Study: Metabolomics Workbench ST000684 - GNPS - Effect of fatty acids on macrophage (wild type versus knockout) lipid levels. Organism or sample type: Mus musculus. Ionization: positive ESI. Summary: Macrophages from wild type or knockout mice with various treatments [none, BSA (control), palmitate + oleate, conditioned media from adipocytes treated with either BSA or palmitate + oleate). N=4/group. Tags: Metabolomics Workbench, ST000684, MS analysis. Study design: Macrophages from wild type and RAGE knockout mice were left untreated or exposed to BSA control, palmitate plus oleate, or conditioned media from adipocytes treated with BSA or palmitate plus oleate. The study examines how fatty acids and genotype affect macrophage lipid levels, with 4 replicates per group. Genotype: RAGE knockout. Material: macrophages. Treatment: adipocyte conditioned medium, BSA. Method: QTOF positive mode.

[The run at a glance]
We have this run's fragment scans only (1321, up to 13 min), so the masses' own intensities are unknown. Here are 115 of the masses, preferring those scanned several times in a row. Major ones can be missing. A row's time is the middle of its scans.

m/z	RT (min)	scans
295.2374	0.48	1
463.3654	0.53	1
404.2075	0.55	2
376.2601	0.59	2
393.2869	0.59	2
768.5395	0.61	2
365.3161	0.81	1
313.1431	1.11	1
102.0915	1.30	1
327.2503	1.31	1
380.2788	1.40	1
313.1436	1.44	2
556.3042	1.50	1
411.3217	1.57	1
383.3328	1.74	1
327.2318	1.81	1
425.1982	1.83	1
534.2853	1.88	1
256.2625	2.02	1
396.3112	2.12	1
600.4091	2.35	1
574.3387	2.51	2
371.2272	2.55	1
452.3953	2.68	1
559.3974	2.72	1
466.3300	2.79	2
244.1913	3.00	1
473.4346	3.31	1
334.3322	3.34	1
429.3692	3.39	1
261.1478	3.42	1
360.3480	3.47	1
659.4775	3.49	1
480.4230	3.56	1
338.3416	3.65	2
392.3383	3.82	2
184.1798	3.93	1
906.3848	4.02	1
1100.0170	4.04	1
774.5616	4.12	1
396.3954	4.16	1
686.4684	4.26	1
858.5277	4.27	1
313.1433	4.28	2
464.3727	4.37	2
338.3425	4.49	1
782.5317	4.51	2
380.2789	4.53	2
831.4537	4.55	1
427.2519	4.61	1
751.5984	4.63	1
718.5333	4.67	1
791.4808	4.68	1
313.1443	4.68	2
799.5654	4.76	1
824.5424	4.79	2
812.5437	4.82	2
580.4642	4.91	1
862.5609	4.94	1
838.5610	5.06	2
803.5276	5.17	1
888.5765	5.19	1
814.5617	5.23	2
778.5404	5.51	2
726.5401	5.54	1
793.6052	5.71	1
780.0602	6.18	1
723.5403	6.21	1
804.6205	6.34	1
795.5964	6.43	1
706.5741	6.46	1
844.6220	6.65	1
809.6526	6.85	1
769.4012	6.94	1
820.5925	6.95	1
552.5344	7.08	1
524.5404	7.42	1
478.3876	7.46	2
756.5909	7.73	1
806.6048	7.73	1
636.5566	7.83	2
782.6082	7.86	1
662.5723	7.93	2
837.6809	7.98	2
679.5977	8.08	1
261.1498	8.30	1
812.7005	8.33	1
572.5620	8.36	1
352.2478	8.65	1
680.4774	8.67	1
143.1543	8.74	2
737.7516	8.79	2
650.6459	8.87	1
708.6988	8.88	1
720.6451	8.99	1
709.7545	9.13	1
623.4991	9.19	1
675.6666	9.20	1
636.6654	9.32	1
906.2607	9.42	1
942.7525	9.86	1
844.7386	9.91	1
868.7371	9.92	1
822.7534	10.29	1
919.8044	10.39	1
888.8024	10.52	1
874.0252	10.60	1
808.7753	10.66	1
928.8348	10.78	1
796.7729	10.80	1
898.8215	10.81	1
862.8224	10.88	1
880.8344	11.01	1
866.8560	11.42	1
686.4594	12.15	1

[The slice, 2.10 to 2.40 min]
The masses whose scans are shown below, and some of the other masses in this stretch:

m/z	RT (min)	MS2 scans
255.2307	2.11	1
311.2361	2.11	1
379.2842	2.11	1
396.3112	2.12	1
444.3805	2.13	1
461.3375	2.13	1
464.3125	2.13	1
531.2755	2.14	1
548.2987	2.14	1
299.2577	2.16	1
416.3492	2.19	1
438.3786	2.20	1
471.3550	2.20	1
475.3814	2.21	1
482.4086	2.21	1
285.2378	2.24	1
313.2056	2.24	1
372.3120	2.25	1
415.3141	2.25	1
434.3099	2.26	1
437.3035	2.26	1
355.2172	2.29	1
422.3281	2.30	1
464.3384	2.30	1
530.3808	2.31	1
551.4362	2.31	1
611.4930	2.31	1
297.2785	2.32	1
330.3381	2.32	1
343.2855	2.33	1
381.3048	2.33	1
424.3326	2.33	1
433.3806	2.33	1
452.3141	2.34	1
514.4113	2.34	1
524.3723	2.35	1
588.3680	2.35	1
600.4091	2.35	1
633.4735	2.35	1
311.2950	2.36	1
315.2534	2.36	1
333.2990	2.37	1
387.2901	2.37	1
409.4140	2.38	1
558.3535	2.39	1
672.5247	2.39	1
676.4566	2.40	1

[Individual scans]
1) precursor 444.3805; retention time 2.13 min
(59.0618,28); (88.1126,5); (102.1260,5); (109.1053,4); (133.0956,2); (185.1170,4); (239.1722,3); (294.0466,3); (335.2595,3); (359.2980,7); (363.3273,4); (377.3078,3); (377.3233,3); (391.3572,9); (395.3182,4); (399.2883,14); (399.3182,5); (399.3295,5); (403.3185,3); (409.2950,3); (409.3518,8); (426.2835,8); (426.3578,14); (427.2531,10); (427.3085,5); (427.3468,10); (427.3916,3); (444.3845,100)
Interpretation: Low-mass fragments fit 88.1126 C5H14N+. No formula scored well. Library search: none.

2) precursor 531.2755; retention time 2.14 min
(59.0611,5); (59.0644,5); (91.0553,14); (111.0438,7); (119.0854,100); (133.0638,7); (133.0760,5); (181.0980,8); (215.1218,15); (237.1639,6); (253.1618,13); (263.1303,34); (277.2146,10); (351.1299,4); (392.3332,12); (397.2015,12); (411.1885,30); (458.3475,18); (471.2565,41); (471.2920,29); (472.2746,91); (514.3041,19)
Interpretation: Ion formula probably C33H39O6+. Another ion of the same compound would help confirm this.

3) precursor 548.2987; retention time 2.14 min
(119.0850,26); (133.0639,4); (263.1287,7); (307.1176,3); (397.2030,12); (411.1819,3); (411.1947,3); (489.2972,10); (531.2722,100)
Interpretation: C33H42NO6+; most likely C33H38O6 as [M+NH4]+. No structure assigned. Confidence 0.89.
Assigned peaks:
- 531.2722 C33H39O6+ loss of NH3
- 489.2972 C32H41O4+ loss of CHNO2
- 263.1287 C15H19O4+
- 133.0639 C9H9O+
- 119.0850 C9H11+

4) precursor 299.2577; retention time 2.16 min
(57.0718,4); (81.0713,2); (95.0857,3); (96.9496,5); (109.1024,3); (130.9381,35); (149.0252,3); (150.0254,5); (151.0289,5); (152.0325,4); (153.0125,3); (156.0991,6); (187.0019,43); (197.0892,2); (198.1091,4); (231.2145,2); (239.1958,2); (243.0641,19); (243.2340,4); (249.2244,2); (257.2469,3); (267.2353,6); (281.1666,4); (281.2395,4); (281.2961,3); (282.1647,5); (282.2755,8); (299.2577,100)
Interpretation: Ion formula probably C18H35O3+. This scan alone may not settle the call.

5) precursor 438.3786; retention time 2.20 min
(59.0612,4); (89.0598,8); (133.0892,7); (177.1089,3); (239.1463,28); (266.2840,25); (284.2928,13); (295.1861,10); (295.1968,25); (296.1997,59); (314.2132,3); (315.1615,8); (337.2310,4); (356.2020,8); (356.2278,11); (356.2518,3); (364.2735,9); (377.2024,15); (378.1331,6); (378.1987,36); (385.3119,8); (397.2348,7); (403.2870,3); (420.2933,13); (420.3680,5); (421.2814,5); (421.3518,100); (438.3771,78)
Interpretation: C23H52NO6+; most likely C23H48O6 as [M+NH4]+. No structure assigned.

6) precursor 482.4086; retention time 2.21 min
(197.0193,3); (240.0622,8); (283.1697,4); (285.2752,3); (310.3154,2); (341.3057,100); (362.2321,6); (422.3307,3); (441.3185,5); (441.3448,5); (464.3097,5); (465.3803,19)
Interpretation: Neutral losses: NH3 to 465.3803. Candidate ion formulas, none certain: C31H52N3O+, score 0.59. If right, neutral C31H51N3O, [M+H]+. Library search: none.

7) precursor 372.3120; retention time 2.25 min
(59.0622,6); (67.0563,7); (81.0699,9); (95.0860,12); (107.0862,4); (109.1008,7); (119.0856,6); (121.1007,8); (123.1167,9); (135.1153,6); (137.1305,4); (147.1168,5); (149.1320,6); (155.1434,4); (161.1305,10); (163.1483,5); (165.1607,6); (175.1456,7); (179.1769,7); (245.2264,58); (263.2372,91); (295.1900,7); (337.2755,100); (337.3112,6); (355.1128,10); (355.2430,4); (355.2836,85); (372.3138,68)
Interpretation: Neutral losses: NH3 to 355.2836, H2O + NH3 to 337.2755. Candidate ion formulas, none certain: C21H42NO4+, score 0.81. Assuming C21H42NO4+: fragments: 355.2836 C21H39O4+, 337.2755 C21H37O3+, 263.2372 C18H31O+, 245.2264 C18H29+, 163.1483 C12H19+, 149.1320 C11H17+, 147.1168 C11H15+, 123.1167 C9H15+, 121.1007 C9H13+, 119.0856 C9H11+, 109.1008 C8H13+, 107.0862 C8H11+, 95.0860 C7H11+, 81.0699 C6H9+. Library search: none.

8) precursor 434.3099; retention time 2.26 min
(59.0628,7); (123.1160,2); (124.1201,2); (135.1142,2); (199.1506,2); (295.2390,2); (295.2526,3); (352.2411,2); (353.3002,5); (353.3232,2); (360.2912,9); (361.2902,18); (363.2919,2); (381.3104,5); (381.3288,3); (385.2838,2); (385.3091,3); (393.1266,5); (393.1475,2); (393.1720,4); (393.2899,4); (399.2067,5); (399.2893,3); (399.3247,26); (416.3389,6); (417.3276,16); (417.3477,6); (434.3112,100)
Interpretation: Low-mass fragments fit 123.1160 C9H15+. No formula scored well. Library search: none.

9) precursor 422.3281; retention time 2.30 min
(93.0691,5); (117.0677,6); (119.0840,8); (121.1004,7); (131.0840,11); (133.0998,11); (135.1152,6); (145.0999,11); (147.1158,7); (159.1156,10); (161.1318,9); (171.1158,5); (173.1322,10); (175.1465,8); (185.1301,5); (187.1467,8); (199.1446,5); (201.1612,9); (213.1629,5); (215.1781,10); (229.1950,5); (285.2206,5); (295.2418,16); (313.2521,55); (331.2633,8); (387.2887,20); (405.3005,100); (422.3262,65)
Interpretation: C25H44NO4+; most likely C25H40O4 as [M+NH4]+. No structure assigned. Confidence 0.99.
Assigned peaks:
- 422.3262 C25H44NO4+ (precursor)
- 405.3005 C25H41O4+ loss of NH3
- 387.2887 C25H39O3+ loss of H2O + NH3
- 331.2633 C22H35O2+ loss of C3H9NO2
- 313.2521 C22H33O+
- 295.2418 C22H31+
- 229.1950 C17H25+
- 215.1781 C16H23+
- 213.1629 C16H21+
- 173.1322 C13H17+
- 171.1158 C13H15+
- 161.1318 C12H17+
- 147.1158 C11H15+
- 121.1004 C9H13+
- 93.0691 C7H9+

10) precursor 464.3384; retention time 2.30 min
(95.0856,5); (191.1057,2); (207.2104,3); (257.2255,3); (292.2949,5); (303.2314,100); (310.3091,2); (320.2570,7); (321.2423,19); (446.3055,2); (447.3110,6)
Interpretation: Ion formula C27H46NO5+; adduct and structure open. Confidence 0.99.
Assigned peaks:
- 447.3110 C27H43O5+ loss of NH3
- 321.2423 C20H33O3+
- 320.2570 C20H34NO2+
- 303.2314 C20H31O2+
- 95.0856 C7H11+
Candidates for C27H42O5 [M+NH4]+, with the chance of each:
- CC(C)CCCC(C)C1CCC2C(=CC(=O)OC3(C)CCC(O)CC3=O)C(=O)CCC21C: 0.18
- other: 0.82

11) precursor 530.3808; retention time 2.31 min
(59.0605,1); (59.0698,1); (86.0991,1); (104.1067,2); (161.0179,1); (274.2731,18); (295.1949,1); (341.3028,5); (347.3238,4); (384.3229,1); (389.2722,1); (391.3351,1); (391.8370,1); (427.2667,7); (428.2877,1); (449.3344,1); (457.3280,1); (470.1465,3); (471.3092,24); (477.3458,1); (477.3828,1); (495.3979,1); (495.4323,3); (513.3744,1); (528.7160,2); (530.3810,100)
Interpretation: Neutral losses: C3H9N to 471.3092. Low-mass fragments fit 104.1067 C5H14NO+. No formula scored well. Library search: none.

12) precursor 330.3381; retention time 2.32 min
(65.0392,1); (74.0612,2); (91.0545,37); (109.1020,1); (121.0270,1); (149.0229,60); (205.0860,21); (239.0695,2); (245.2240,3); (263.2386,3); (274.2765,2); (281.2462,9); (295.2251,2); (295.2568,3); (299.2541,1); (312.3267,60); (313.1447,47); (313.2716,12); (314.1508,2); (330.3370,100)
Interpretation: Ion formula probably C20H44NO2+.

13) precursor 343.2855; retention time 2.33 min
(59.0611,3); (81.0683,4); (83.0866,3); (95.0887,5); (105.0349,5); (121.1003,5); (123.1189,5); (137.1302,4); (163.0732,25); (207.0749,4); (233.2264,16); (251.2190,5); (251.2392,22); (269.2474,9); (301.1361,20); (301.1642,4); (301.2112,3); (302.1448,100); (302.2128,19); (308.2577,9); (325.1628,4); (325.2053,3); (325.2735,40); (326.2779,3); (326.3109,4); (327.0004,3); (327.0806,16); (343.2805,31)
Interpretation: Ion formula probably C20H39O4+.

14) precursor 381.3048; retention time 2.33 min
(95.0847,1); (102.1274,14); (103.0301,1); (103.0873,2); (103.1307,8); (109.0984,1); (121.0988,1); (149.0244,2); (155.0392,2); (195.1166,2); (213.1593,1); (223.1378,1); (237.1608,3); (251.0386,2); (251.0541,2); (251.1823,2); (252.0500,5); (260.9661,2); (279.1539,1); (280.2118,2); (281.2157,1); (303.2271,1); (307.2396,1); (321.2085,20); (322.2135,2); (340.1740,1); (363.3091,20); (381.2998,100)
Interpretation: Low-mass fragments fit 103.0873 C4H11N2O+, 102.1274 C6H16N+. No formula scored well. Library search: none.

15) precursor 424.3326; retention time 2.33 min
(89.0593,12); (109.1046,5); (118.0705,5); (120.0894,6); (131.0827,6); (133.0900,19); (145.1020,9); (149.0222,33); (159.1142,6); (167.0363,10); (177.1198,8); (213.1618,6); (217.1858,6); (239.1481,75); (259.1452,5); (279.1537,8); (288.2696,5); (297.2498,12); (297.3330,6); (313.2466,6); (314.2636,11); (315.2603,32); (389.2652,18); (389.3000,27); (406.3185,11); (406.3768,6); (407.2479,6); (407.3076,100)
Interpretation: Neutral losses: NH3 to 407.3076. Low-mass fragments fit 145.1020 C11H13+, 89.0593 C4H9O2+. No formula scored well. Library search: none.

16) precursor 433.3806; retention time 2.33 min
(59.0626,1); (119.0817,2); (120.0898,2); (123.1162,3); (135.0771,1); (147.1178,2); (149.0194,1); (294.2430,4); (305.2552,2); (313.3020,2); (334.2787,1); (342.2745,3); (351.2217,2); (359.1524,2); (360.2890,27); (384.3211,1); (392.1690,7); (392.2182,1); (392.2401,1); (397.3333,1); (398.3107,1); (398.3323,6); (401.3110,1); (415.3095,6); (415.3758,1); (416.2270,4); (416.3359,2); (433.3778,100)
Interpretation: Ion formula probably C27H49N2O2+. This scan alone may not settle the call. Confidence 0.74.
Assigned peaks:
- 433.3778 C27H49N2O2+ (precursor)
- 360.2890 C23H38NO2+ loss of C4H11N
- 294.2430 C18H32NO2+
- 147.1178 C11H15+
- 123.1162 C9H15+
- 119.0817 C4H11N2O2+

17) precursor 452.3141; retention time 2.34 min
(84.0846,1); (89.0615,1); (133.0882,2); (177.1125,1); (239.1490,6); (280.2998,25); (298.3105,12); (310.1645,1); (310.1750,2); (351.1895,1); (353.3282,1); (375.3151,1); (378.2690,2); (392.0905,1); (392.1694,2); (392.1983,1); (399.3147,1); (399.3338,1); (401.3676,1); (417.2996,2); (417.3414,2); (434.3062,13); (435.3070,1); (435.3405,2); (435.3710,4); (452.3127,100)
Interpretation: Likely the lipid LPE O-17:1 (C22H46NO6P, [M+H]+). This scan alone may not settle the call. Confidence 0.87.
Assigned peaks:
- 452.3127 C22H47NO6P+ (precursor)
- 298.3105 C19H40NO+
- 280.2998 C19H38N+

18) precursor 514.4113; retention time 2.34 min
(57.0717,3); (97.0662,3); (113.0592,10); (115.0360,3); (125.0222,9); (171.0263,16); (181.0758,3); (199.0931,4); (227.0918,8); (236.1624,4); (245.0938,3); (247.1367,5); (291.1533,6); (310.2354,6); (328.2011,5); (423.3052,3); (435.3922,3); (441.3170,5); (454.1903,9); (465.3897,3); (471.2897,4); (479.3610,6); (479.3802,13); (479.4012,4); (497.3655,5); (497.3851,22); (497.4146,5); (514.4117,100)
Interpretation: Ion formula probably C29H56NO6+. This scan alone may not settle the call.

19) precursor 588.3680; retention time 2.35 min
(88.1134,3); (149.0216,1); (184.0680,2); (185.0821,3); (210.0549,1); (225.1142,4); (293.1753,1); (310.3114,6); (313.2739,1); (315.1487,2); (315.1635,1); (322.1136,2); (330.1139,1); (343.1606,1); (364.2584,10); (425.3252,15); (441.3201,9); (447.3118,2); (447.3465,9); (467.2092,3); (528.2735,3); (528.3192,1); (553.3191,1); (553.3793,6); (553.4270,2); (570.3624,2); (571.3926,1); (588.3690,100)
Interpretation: Formula only (level 4): ion C30H55NO8P+; adduct uncertain.
Assigned peaks:
- 588.3690 C30H55NO8P+ (precursor)
- 447.3465 C28H47O4+
- 447.3118 C27H43O5+
- 425.3252 C25H45O5+
- 364.2584 C22H36O4+•
- 313.2739 C19H37O3+
- 310.3114 C20H40NO+
- 293.1753 C17H25O4+
- 225.1142 C15H15NO+•
- 210.0549 C13H8NO2+

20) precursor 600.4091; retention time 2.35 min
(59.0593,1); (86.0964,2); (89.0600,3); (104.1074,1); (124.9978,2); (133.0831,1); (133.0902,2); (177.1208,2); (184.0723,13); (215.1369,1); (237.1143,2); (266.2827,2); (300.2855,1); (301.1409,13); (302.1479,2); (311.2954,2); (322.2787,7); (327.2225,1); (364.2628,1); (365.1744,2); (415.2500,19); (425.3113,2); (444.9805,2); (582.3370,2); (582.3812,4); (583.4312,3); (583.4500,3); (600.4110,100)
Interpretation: Low-mass fragments fit 104.1074 C5H14NO+, 89.0600 C4H9O2+, 86.0964 C5H12N+, 59.0593 C2H7N2+. No formula scored well. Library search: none.

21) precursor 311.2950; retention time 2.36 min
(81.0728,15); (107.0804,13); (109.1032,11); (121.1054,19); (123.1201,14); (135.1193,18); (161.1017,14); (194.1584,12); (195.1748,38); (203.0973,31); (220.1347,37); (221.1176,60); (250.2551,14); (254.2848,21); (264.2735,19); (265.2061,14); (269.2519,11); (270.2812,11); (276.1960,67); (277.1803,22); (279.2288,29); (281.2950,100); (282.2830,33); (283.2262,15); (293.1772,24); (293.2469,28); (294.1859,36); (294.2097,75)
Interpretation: Ion formula probably C20H39O2+.

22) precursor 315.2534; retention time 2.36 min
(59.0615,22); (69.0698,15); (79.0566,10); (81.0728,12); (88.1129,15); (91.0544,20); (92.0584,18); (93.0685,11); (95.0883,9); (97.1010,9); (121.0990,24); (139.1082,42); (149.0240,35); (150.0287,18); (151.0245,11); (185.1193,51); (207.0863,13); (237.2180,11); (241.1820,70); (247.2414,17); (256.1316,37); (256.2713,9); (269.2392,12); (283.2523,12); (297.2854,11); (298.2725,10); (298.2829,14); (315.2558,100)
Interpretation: Low-mass fragments fit 97.1010 C7H13+, 91.0544 C7H7+, 88.1129 C5H14N+, 69.0698 C5H9+. Possible markers: 91.0544 (benzyl or tropylium). No formula scored well. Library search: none.

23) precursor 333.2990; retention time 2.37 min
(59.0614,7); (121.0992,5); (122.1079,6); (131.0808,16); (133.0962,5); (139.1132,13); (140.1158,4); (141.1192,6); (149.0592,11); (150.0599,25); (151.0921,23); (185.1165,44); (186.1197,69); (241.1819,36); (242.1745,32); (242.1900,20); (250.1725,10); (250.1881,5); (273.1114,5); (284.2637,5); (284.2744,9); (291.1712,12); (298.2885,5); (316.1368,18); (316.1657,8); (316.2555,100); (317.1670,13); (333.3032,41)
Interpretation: Ion formula probably C19H41O4+. This spectrum alone may not be enough to confirm it. Some main peaks are unassigned, so the spectrum may be mixed.

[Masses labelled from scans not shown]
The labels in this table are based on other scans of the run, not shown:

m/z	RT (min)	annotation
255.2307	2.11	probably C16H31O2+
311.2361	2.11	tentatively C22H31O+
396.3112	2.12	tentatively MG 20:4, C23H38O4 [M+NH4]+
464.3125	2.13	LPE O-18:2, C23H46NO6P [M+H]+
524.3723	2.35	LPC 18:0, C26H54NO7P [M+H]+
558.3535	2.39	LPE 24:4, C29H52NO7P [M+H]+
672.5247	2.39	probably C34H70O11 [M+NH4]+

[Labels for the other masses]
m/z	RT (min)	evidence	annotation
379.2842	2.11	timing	probably [M+H]+ of the molecule that gives 396.3112 (tentatively MG 20:4)
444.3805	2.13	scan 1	unlabelled
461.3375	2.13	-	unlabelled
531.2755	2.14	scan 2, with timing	probably [M+H]+ of the molecule that gives 548.2987 (C33H38O6)
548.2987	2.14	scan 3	probably C33H38O6 [M+NH4]+
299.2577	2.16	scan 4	tentatively C18H35O3+
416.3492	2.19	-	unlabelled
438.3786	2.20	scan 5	probably C23H48O6 [M+NH4]+
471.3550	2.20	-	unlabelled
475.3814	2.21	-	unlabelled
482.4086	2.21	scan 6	unlabelled
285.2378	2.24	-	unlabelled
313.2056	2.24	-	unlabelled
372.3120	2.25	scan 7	unlabelled
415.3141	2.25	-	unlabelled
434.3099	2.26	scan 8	unlabelled
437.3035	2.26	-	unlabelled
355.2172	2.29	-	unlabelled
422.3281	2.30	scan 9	probably C25H40O4 [M+NH4]+
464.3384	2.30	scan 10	C27H46NO5+
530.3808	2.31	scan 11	unlabelled
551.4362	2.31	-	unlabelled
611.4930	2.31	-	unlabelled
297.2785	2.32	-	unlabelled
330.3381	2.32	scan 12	tentatively C20H44NO2+
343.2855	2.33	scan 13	tentatively C20H39O4+
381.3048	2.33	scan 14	unlabelled
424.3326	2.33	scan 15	unlabelled
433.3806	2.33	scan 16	tentatively C27H49N2O2+
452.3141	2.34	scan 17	likely LPE O-17:1, C22H46NO6P [M+H]+
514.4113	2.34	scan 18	tentatively C29H56NO6+
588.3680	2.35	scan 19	C30H55NO8P+
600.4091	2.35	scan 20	unlabelled
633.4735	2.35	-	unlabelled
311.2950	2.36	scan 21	tentatively C20H39O2+
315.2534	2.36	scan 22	unlabelled
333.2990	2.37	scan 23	tentatively C19H41O4+ (the spectrum may be mixed)
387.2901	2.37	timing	probably [M+H-H2O]+ of the molecule that gives 422.3281 (C25H40O4)
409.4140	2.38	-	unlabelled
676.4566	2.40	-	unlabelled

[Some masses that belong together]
- At 2.12 min, 2 masses probably come from one molecule, tentatively MG 20:4 (C23H38O4): 396.3112 [M+NH4]+ and 379.2842 [M+H]+.
- At 2.14 min, 2 masses probably come from one molecule, C33H38O6: 548.2987 [M+NH4]+ and 531.2755 [M+H]+.
- At 2.30 min, 2 masses probably come from one molecule, C25H40O4: 422.3281 [M+NH4]+ and 387.2901 [M+H-H2O]+.